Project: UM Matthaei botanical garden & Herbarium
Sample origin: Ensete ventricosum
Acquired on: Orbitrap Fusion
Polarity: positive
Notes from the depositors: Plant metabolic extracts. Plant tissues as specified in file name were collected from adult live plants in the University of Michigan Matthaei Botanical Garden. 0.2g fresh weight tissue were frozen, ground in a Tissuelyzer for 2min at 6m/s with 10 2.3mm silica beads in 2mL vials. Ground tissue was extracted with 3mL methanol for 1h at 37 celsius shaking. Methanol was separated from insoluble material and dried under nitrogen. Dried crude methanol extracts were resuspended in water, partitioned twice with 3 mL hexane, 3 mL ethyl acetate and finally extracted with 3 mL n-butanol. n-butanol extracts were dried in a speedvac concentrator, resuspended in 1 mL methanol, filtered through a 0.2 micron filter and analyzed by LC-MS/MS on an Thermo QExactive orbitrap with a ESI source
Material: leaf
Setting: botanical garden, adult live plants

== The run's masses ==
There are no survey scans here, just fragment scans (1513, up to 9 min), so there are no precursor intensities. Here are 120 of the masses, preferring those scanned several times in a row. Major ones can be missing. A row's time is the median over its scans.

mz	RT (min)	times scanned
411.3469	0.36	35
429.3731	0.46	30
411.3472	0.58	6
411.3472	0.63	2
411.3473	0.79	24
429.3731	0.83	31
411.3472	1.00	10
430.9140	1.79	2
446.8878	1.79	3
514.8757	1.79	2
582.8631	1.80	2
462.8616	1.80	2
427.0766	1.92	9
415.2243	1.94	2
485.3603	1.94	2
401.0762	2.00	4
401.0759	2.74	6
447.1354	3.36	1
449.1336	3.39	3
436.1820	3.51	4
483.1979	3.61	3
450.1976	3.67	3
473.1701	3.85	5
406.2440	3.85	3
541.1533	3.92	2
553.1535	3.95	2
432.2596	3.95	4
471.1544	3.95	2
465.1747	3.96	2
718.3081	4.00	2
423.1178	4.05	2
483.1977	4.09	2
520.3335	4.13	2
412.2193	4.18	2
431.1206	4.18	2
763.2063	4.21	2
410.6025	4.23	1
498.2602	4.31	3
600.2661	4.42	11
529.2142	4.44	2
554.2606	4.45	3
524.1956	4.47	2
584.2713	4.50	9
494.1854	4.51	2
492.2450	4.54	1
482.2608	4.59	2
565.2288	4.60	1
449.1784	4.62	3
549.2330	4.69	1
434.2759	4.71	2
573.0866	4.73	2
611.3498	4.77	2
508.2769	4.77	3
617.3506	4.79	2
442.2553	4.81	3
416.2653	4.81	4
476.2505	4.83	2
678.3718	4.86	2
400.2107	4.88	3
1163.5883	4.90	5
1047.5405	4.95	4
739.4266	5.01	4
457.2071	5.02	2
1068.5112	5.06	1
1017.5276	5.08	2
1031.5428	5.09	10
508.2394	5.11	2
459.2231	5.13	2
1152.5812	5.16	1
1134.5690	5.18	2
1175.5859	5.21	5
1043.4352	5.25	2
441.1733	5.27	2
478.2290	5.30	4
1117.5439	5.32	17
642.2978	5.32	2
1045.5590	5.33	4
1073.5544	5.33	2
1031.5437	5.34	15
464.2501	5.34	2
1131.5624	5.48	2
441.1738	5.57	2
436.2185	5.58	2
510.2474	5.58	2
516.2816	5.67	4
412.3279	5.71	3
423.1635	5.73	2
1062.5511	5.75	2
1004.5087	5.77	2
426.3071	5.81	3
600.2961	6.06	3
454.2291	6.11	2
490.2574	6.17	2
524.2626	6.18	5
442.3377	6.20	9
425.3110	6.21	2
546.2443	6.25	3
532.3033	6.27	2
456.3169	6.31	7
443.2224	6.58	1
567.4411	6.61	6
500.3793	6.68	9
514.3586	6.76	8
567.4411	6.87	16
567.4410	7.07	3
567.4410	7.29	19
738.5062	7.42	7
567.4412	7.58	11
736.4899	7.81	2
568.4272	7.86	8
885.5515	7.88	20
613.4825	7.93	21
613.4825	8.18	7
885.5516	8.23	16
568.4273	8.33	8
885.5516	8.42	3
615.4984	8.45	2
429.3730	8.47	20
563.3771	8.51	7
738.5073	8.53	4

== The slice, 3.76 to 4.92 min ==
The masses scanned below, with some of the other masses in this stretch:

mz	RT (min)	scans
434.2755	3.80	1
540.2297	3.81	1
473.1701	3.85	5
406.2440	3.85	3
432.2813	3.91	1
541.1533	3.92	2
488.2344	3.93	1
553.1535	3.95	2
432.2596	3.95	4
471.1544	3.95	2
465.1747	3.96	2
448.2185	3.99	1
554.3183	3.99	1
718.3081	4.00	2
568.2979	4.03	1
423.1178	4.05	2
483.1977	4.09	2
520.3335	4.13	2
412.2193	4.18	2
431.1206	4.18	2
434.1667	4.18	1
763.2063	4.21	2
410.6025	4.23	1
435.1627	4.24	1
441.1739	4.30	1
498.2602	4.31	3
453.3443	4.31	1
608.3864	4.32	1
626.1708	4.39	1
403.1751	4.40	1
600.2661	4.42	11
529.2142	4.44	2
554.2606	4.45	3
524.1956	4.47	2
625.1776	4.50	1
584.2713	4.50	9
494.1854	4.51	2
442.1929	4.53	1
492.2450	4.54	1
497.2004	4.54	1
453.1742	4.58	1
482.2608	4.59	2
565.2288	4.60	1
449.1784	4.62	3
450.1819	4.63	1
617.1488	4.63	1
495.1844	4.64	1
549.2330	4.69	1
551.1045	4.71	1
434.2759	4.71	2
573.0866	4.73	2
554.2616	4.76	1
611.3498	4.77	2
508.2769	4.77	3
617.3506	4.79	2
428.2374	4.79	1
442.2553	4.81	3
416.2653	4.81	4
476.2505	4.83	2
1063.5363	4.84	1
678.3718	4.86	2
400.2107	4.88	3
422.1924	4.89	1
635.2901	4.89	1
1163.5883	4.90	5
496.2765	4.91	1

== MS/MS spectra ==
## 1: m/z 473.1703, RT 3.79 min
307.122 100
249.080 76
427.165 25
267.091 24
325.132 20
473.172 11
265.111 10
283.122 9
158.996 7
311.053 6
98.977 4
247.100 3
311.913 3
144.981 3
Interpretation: Formula candidates: C18H35O10P2+ 0.23. Mass differences fit CH2O2 to 427.165.

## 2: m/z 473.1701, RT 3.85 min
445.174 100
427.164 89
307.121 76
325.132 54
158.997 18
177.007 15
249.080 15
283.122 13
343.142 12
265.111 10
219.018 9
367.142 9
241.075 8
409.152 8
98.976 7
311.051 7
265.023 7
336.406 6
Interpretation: Reads as metal adduct ion. Confidence 0.50.

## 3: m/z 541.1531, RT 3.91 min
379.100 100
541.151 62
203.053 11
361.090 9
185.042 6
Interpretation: Likely formula C22H30O14 ([M+Na]+, ion C22H30NaO14+). Confidence 0.97.
Assigned peaks:
541.151: C22H30NaO14+ precursor
379.100: C16H20NaO9+
361.090: C16H18NaO8+
203.053: C6H12NaO6+
185.042: C6H10NaO5+
Ranked candidates for C22H30O14 [M+Na]+:
Arillatose B, COc1cc(C=CC(=O)OCC2OC(OC3(CO)OC(CO)C(O)C3O)C(O)C(O)C2O)ccc1O, p=0.17
COc1cc(C=CC(=O)OCC2OC(CO)(OC3OC(CO)C(O)C(O)C3O)C(O)C2O)ccc1O, p=0.06
Sibiricose A5, COc1cc(C=CC(=O)OC2C(O)C(CO)OC2(CO)OC2OC(CO)C(O)C(O)C2O)ccc1O, p=0.05
not listed, p=0.72

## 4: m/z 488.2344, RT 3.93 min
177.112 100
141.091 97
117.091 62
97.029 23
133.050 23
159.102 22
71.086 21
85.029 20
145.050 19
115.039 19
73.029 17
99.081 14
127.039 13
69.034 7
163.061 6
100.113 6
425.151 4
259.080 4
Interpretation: Likely formula C19H34O13 ([M+NH4]+, ion C19H38NO13+). Confidence 0.99.
Assigned peaks:
259.080: C11H15O7+
177.112: C8H17O4+
163.061: C6H11O5+
159.102: C8H15O3+
145.050: C6H9O4+
141.091: C8H13O2+
133.050: C5H9O4+
127.039: C6H7O3+
117.091: C6H13O2+
115.039: C5H7O3+
99.081: C6H11O+
97.029: C5H5O2+
85.029: C4H5O2+
73.029: C3H5O2+
71.086: C5H11+
69.034: C4H5O+

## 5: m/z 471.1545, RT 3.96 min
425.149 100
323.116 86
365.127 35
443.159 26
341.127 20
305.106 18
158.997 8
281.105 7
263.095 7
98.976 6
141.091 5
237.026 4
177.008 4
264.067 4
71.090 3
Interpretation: Formula candidates: C18H31O12S+ 0.37; C19H27N4O8S+ 0.09. Mass differences fit CO to 443.159, CH2O2 to 425.149.

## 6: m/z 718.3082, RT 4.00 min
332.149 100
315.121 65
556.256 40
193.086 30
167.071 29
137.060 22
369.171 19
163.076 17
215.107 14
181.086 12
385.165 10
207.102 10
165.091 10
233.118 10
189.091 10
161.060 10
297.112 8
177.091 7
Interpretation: Formula candidates: C36H48NO14+ 0.14. Mass differences fit C6H10O5 to 556.256.

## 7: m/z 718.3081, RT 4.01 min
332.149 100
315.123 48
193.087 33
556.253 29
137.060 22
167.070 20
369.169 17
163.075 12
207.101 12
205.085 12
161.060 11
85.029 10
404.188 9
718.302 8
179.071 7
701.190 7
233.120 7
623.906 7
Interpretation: Formula candidates: C36H48NO14+ 0.16. Mass differences fit C6H10O5 to 556.253. Fragments with one fitting formula: 85.029 C4H5O2+.

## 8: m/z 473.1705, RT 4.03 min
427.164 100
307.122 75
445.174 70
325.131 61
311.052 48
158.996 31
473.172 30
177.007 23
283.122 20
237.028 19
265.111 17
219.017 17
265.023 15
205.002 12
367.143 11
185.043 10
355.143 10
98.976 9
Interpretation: Reads as metal adduct ion. Confidence 0.50.

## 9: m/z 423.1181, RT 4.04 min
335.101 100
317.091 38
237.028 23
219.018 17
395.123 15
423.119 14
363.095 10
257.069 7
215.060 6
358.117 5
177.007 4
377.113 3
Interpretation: Reads as metal adduct ion. Confidence 0.67.

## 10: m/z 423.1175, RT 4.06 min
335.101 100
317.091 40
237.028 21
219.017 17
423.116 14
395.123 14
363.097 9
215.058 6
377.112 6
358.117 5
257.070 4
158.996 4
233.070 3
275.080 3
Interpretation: Reads as metal adduct ion. Confidence 0.67.

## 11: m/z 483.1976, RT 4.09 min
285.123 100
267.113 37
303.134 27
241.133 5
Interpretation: Likely formula C22H30N2O10 ([M+H]+, ion C22H31N2O10+). Confidence 0.96.
Assigned peaks:
303.134: C16H19N2O4+
285.123: C16H17N2O3+
241.133: C15H17N2O+

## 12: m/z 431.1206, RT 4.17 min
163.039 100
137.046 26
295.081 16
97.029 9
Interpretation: Likely formula C19H18N4O8 ([M+H]+, ion C19H19N4O8+). Confidence 0.98.
Assigned peaks:
295.081: C14H15O7+
163.039: C9H7O3+
137.046: C5H5N4O+
97.029: C5H5O2+

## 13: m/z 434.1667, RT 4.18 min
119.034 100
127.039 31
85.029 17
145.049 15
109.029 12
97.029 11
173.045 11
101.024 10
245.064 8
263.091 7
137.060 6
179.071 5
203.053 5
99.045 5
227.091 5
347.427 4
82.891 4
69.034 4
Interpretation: Tentative composition C18H28NO11+. A better scan would help confirm this. Confidence 0.71.
Assigned peaks:
227.091: C11H15O5+
179.071: C10H11O3+
173.045: C7H9O5+
145.049: C6H9O4+
137.060: C8H9O2+
127.039: C6H7O3+
119.034: C4H7O4+
109.029: C6H5O2+
101.024: C4H5O3+
99.045: C5H7O2+
97.029: C5H5O2+
85.029: C4H5O2+

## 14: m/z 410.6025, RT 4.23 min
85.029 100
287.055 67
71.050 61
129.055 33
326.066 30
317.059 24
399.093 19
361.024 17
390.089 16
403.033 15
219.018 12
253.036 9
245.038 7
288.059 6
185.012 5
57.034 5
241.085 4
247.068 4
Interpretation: Fragments with one fitting formula: 85.029 C4H5O2+, 71.050 C4H7O+.

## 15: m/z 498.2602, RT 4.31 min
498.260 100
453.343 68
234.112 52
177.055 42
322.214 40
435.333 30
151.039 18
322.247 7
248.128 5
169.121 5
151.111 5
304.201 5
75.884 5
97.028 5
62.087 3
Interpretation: Likely formula C27H35N3O6 ([M+H]+, ion C27H36N3O6+). A better scan would help confirm this. Confidence 0.89.
Assigned peaks:
498.260: C27H36N3O6+ precursor
322.214: C17H28N3O3+
304.201: C17H26N3O2+
248.128: C14H18NO3+
234.112: C13H16NO3+
177.055: C10H9O3+
151.111: C10H15O+
151.039: C8H7O3+
97.028: C5H5O2+
Ranked candidates for C27H35N3O6 [M+H]+:
COc1cc(C=CC(=O)N(CCCN)CCCCNC(=O)C=Cc2ccc(O)cc2)cc(OC)c1O (in silico), p=0.05
COc1cc(C=CC(=O)NCCCNCCCCNC(=O)C=Cc2ccc(O)cc2)cc(OC)c1O (in silico), p=0.04
COc1cc(C=CC(=O)NCCCN(CCCCN)C(=O)C=Cc2ccc(O)cc2)cc(OC)c1O (in silico), p=0.03
not listed, p=0.88

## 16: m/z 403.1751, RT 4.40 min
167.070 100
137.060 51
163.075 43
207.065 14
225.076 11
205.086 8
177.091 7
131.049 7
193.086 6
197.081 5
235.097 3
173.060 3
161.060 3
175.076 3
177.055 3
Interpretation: Ion formula C22H27O7+; adduct and structure open. Confidence 1.00.
Assigned peaks:
225.076: C11H13O5+
207.065: C11H11O4+
205.086: C12H13O3+
197.081: C10H13O4+
193.086: C11H13O3+
177.091: C11H13O2+
167.070: C9H11O3+
163.075: C10H11O2+
137.060: C8H9O2+
131.049: C9H7O+

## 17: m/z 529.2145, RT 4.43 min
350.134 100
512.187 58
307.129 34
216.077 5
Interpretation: Likely formula C22H29N3O11 ([M+NH4]+, ion C22H33N4O11+). Confidence 0.89.
Assigned peaks:
512.187: C22H30N3O11+ (NH3 lost)
350.134: C16H20N3O6+
307.129: C15H19N2O5+
216.077: C11H10N3O2+

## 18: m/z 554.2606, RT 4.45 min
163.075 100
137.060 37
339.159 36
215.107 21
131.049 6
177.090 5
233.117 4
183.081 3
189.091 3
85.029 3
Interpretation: Likely formula C27H36O11 ([M+NH4]+, ion C27H40NO11+). Confidence 0.99.
Assigned peaks:
215.107: C14H15O2+
177.090: C11H13O2+
163.075: C10H11O2+
137.060: C8H9O2+
131.049: C9H7O+

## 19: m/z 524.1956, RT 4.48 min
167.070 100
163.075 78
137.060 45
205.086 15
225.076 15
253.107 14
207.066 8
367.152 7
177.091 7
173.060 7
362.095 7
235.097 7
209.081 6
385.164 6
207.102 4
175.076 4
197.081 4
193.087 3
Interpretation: Formula candidates: C25H34NO9S+ 0.19.

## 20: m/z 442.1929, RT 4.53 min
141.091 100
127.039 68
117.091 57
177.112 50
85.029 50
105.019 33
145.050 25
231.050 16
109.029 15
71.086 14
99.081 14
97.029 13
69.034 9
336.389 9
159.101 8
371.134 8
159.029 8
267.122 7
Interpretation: Likely formula C17H28O12 ([M+NH4]+, ion C17H32NO12+). Confidence 0.97.
Assigned peaks:
371.134: C17H23O9+
267.122: C14H19O5+
231.050: C9H11O7+
177.112: C8H17O4+
159.101: C8H15O3+
159.029: C6H7O5+
145.050: C6H9O4+
141.091: C8H13O2+
127.039: C6H7O3+
117.091: C6H13O2+
109.029: C6H5O2+
105.019: C3H5O4+
99.081: C6H11O+
97.029: C5H5O2+
85.029: C4H5O2+
71.086: C5H11+
69.034: C4H5O+

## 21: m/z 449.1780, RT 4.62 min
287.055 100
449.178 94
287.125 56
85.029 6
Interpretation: Likely formula C21H30O9 ([M+Na]+, ion C21H30NaO9+).

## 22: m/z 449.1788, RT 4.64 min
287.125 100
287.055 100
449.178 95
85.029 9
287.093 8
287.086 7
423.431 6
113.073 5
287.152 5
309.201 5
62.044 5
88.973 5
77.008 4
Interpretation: Tentative composition C21H30NaO9+. A better scan would help confirm this. Confidence 0.69.
Assigned peaks:
449.178: C21H30NaO9+ precursor
287.125: C15H20NaO4+
85.029: C4H5O2+

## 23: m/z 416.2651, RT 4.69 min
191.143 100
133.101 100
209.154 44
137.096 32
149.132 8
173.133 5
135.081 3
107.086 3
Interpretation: Likely formula C21H34O7 ([M+NH4]+, ion C21H38NO7+). Confidence 0.74.
Assigned peaks:
209.154: C13H21O2+
191.143: C13H19O+
173.133: C13H17+
149.132: C11H17+
137.096: C9H13O+
133.101: C10H13+

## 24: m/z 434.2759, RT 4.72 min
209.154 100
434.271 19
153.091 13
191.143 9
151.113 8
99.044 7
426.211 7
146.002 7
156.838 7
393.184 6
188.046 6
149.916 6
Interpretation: Likely formula C21H36O8 ([M+NH4]+, ion C21H40NO8+). Confidence 0.72.
Assigned peaks:
434.271: C21H40NO8+ precursor
209.154: C13H21O2+
191.143: C13H19O+
153.091: C9H13O2+
151.113: C10H15O+
99.044: C5H7O2+

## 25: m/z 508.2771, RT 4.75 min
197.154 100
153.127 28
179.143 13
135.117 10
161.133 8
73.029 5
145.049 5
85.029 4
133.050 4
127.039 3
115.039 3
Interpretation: Likely formula C23H38O11 ([M+NH4]+, ion C23H42NO11+). Confidence 0.98.
Assigned peaks:
197.154: C12H21O2+
179.143: C12H19O+
161.133: C12H17+
153.127: C10H17O+
145.049: C6H9O4+
135.117: C10H15+
85.029: C4H5O2+
73.029: C3H5O2+

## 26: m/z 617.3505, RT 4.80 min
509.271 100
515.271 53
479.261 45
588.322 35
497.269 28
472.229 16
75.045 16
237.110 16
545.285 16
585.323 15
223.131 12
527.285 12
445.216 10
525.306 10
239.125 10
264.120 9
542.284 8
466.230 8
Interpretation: Mass differences fit CH4O to 585.323. Fragments with one fitting formula: 75.045 C3H7O2+.

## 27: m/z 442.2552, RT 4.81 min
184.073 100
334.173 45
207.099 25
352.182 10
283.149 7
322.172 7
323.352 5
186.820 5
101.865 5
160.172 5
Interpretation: Tentatively the lipid LPC 11:0;O (C19H40NO8P, [M+H]+). A better scan would help confirm this. Confidence 0.67.
Assigned peaks:
184.073: C5H15NO4P+

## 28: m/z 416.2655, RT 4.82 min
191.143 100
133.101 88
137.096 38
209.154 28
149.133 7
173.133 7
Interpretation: Likely formula C21H34O7 ([M+NH4]+, ion C21H38NO7+). Confidence 0.74.
Assigned peaks:
209.154: C13H21O2+
191.143: C13H19O+
173.133: C13H17+
149.133: C11H17+
137.096: C9H13O+
133.101: C10H13+

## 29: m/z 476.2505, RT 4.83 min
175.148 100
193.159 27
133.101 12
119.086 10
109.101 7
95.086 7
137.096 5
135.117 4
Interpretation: Likely formula C22H34O10 ([M+NH4]+, ion C22H38NO10+). Confidence 0.97.
Assigned peaks:
193.159: C13H21O+
175.148: C13H19+
137.096: C9H13O+
133.101: C10H13+
119.086: C9H11+
109.101: C8H13+
95.086: C7H11+
Ranked candidates for C22H34O10 [M+NH4]+:
CC1=CC(=O)CC(C)(C)C1CCC(C)OC1OC(COC(=O)CC(=O)O)C(O)C(O)C1O, p=0.26
not listed, p=0.74

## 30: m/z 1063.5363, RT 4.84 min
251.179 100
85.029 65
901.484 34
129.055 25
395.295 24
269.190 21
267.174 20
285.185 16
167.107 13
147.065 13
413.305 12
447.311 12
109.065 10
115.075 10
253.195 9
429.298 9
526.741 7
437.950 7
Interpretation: Ion formula C51H83O23+; adduct and structure open. Confidence 0.92.
Assigned peaks:
447.311: C27H43O5+
429.298: C27H41O4+
413.305: C27H41O3+
395.295: C27H39O2+
285.185: C19H25O2+
269.190: C19H25O+
267.174: C19H23O+
253.195: C19H25+
251.179: C19H23+
167.107: C10H15O2+
147.065: C6H11O4+
129.055: C6H9O3+
115.075: C6H11O2+
109.065: C7H9O+
85.029: C4H5O2+
Ranked candidates for C51H82O23 [M+H]+:
CC(CCC(=O)C(C)C1C(=O)CC2C3CC=C4CC(OC5OC(CO)C(OC6OC(CO)C(O)C(O)C6O)C(O)C5OC5OC(C)C(O)C(O)C5O)CCC4(C)C3CCC21C)COC1OC(CO)C(O)C(O)C1O, p=0.13
not listed, p=0.87

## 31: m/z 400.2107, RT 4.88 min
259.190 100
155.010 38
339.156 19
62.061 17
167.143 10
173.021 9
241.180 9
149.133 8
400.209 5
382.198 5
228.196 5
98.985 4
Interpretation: Tentatively the lipid LPE 11:0;O (C16H34NO8P, [M+H]+). Confidence 0.67.
Assigned peaks:
400.209: C16H35NO8P+ precursor
382.198: C16H33NO7P+ (H2O lost)
339.156: C14H28O7P+ (C2H7NO lost)
259.190: C14H27O4+
241.180: C14H25O3+
228.196: C13H26NO2+
173.021: C3H10O6P+
167.143: C11H19O+
155.010: C3H8O5P+
149.133: C11H17+
98.985: H4O4P+
62.061: C2H8NO+

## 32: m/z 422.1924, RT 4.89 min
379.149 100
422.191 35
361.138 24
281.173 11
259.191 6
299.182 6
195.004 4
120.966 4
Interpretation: Elutes with scan 31, and together they fit one molecule, C16H34NO8P, as [M+H]+ there and [M+Na]+ here. Tentatively the lipid LPE 11:0;O (C16H34NO8P, [M+Na]+). This ion alone may not settle the call. Confidence 0.62.
Assigned peaks:
422.191: C16H34NNaO8P+ precursor
379.149: C14H29NaO8P+ (C2H5N lost)
361.138: C14H27NaO7P+ (C2H7NO lost)
299.182: C14H28NaO5+
281.173: C14H26NaO4+
259.191: C14H27O4+
195.004: C3H9NaO6P+

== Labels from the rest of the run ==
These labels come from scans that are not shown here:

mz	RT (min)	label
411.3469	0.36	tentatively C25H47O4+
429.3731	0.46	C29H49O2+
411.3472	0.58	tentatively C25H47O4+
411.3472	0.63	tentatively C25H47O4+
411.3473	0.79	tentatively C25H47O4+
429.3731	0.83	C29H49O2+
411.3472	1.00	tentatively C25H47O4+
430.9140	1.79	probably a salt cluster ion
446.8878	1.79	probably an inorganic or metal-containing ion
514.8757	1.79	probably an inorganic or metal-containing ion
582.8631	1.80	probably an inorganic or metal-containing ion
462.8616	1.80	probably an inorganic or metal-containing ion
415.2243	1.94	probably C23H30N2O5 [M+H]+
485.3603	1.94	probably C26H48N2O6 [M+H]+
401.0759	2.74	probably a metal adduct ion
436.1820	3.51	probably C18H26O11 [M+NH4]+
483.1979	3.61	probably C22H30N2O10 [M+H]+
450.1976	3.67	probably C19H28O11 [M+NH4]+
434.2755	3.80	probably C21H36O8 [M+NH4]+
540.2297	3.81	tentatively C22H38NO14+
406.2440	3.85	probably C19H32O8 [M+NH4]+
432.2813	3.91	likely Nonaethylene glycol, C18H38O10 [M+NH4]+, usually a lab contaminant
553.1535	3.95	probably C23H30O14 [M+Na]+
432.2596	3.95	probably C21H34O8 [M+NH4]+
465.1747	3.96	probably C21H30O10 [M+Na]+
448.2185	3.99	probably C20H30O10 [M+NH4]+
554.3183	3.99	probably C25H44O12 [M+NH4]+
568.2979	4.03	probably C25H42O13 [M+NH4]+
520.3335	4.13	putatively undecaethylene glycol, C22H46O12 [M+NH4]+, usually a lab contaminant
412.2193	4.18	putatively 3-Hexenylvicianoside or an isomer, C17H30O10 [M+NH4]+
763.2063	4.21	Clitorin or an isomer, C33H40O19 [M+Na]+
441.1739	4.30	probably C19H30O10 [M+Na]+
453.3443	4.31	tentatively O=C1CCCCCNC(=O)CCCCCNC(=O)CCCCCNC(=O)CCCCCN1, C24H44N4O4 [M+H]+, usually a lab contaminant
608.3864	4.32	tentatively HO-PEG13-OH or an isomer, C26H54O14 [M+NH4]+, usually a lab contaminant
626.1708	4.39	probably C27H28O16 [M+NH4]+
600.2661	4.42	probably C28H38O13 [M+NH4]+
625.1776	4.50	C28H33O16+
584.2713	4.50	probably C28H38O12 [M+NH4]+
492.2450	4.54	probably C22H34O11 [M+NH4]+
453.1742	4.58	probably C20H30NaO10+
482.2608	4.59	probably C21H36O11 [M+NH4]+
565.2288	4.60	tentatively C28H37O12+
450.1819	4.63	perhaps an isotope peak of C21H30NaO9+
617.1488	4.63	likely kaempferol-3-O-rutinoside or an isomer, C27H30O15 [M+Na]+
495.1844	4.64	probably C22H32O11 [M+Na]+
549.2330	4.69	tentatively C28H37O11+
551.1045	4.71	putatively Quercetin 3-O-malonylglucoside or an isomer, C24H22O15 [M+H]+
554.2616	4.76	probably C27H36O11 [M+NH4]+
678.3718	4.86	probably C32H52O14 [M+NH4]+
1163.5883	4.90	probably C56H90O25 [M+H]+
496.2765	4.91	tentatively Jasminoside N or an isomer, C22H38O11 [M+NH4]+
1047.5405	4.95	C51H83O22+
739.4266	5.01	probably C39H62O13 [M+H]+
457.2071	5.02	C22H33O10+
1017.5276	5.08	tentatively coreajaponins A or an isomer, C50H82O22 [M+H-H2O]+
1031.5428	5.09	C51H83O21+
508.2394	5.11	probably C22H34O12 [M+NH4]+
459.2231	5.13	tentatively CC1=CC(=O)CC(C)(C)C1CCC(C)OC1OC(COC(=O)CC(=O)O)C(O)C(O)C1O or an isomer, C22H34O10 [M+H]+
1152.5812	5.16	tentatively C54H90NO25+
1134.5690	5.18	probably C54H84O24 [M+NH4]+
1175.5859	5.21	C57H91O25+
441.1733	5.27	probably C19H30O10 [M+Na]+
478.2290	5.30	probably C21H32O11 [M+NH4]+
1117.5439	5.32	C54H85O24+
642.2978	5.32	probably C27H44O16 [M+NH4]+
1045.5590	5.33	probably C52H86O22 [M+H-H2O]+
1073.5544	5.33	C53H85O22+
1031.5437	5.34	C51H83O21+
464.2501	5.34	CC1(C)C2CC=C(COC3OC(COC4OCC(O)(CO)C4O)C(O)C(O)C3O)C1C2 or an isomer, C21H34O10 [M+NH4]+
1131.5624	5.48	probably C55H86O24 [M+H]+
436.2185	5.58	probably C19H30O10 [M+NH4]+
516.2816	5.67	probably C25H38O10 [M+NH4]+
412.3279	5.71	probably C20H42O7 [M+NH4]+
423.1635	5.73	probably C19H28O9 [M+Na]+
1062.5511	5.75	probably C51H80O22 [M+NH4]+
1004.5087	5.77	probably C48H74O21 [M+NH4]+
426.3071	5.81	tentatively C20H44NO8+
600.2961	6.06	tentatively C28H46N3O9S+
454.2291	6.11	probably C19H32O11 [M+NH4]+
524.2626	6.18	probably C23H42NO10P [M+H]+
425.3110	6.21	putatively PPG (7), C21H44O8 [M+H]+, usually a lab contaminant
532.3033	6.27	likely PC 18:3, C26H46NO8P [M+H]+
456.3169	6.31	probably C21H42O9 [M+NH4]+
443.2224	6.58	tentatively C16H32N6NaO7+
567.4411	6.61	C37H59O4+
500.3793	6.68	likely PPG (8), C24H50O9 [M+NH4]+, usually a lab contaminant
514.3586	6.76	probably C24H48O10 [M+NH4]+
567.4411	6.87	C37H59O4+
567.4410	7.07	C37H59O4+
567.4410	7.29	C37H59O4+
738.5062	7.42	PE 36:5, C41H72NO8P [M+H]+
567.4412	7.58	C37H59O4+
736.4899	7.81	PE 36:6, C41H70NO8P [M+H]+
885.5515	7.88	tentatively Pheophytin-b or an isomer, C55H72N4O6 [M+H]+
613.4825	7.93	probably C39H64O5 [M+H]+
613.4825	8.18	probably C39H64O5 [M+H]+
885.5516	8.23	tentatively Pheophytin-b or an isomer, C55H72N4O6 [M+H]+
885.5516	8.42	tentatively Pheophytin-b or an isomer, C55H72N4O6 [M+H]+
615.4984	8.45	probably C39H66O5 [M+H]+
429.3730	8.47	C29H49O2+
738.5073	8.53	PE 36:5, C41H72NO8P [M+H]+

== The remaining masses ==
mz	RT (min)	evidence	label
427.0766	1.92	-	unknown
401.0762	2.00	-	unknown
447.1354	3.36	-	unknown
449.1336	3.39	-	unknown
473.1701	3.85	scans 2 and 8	probably a metal adduct ion
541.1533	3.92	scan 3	probably C22H30O14 [M+Na]+
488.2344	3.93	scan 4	probably C19H34O13 [M+NH4]+
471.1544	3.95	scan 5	unknown
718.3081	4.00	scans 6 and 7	unknown
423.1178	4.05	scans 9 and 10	probably a metal adduct ion
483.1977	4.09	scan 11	probably C22H30N2O10 [M+H]+
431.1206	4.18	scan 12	probably C19H18N4O8 [M+H]+
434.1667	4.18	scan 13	tentatively C18H28NO11+
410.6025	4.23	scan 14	unknown
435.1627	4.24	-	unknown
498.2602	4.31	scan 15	probably C27H35N3O6 [M+H]+
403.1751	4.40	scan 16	C22H27O7+
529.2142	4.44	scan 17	probably C22H29N3O11 [M+NH4]+
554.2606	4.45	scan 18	probably C27H36O11 [M+NH4]+
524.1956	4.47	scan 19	unknown
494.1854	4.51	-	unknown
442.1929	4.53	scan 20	probably C17H28O12 [M+NH4]+
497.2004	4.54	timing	probably [M+Na]+ of the molecule that gives 492.2450 (C22H34O11)
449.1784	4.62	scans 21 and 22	probably C21H30O9 [M+Na]+
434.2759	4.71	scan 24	probably C21H36O8 [M+NH4]+
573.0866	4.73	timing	probably [M+Na]+ of the molecule that gives 551.1045 (putatively Quercetin 3-O-malonylglucoside or an isomer)
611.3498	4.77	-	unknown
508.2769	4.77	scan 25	probably C23H38O11 [M+NH4]+
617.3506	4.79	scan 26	unknown
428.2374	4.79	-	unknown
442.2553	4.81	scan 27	tentatively LPC 11:0;O, C19H40NO8P [M+H]+
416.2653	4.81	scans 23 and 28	probably C21H34O7 [M+NH4]+
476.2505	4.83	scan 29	probably C22H34O10 [M+NH4]+
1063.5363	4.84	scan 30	C51H83O23+
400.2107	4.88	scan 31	tentatively LPE 11:0;O, C16H34NO8P [M+H]+
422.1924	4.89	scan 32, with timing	probably [M+Na]+ of the molecule that gives 400.2107 (tentatively LPE 11:0;O)
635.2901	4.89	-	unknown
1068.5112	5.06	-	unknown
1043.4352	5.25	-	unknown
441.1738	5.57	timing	probably [M+Na]+ of the molecule that gives 436.2185 (C19H30O10)
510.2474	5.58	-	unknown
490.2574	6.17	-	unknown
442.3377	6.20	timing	probably [M+NH4]+ of the molecule that gives 425.3110 (putatively PPG (7)), usually a lab contaminant
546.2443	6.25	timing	probably [M+Na]+ of the molecule that gives 524.2626 (C23H42NO10P)
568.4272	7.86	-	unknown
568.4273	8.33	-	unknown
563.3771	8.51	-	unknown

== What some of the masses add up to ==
- At 4.54 min, 2 masses probably come from one molecule, C22H34O11: 492.2450 [M+NH4]+ and 497.2004 [M+Na]+.
- At 4.71 min, 2 masses probably come from one molecule, putatively Quercetin 3-O-malonylglucoside or an isomer (C24H22O15): 551.1045 [M+H]+ and 573.0866 [M+Na]+.
- At 4.88 min, 2 masses probably come from one molecule, tentatively LPE 11:0;O (C16H34NO8P): 400.2107 [M+H]+ and 422.1924 [M+Na]+.
- At 5.58 min, 2 masses probably come from one molecule, C19H30O10: 436.2185 [M+NH4]+ and 441.1738 [M+Na]+.
- At 6.18 min, 2 masses probably come from one molecule, C23H42NO10P: 524.2626 [M+H]+ and 546.2443 [M+Na]+.
- At 6.21 min, 2 masses probably come from one molecule, putatively PPG (7) (C21H44O8), usually a lab contaminant: 425.3110 [M+H]+ and 442.3377 [M+NH4]+.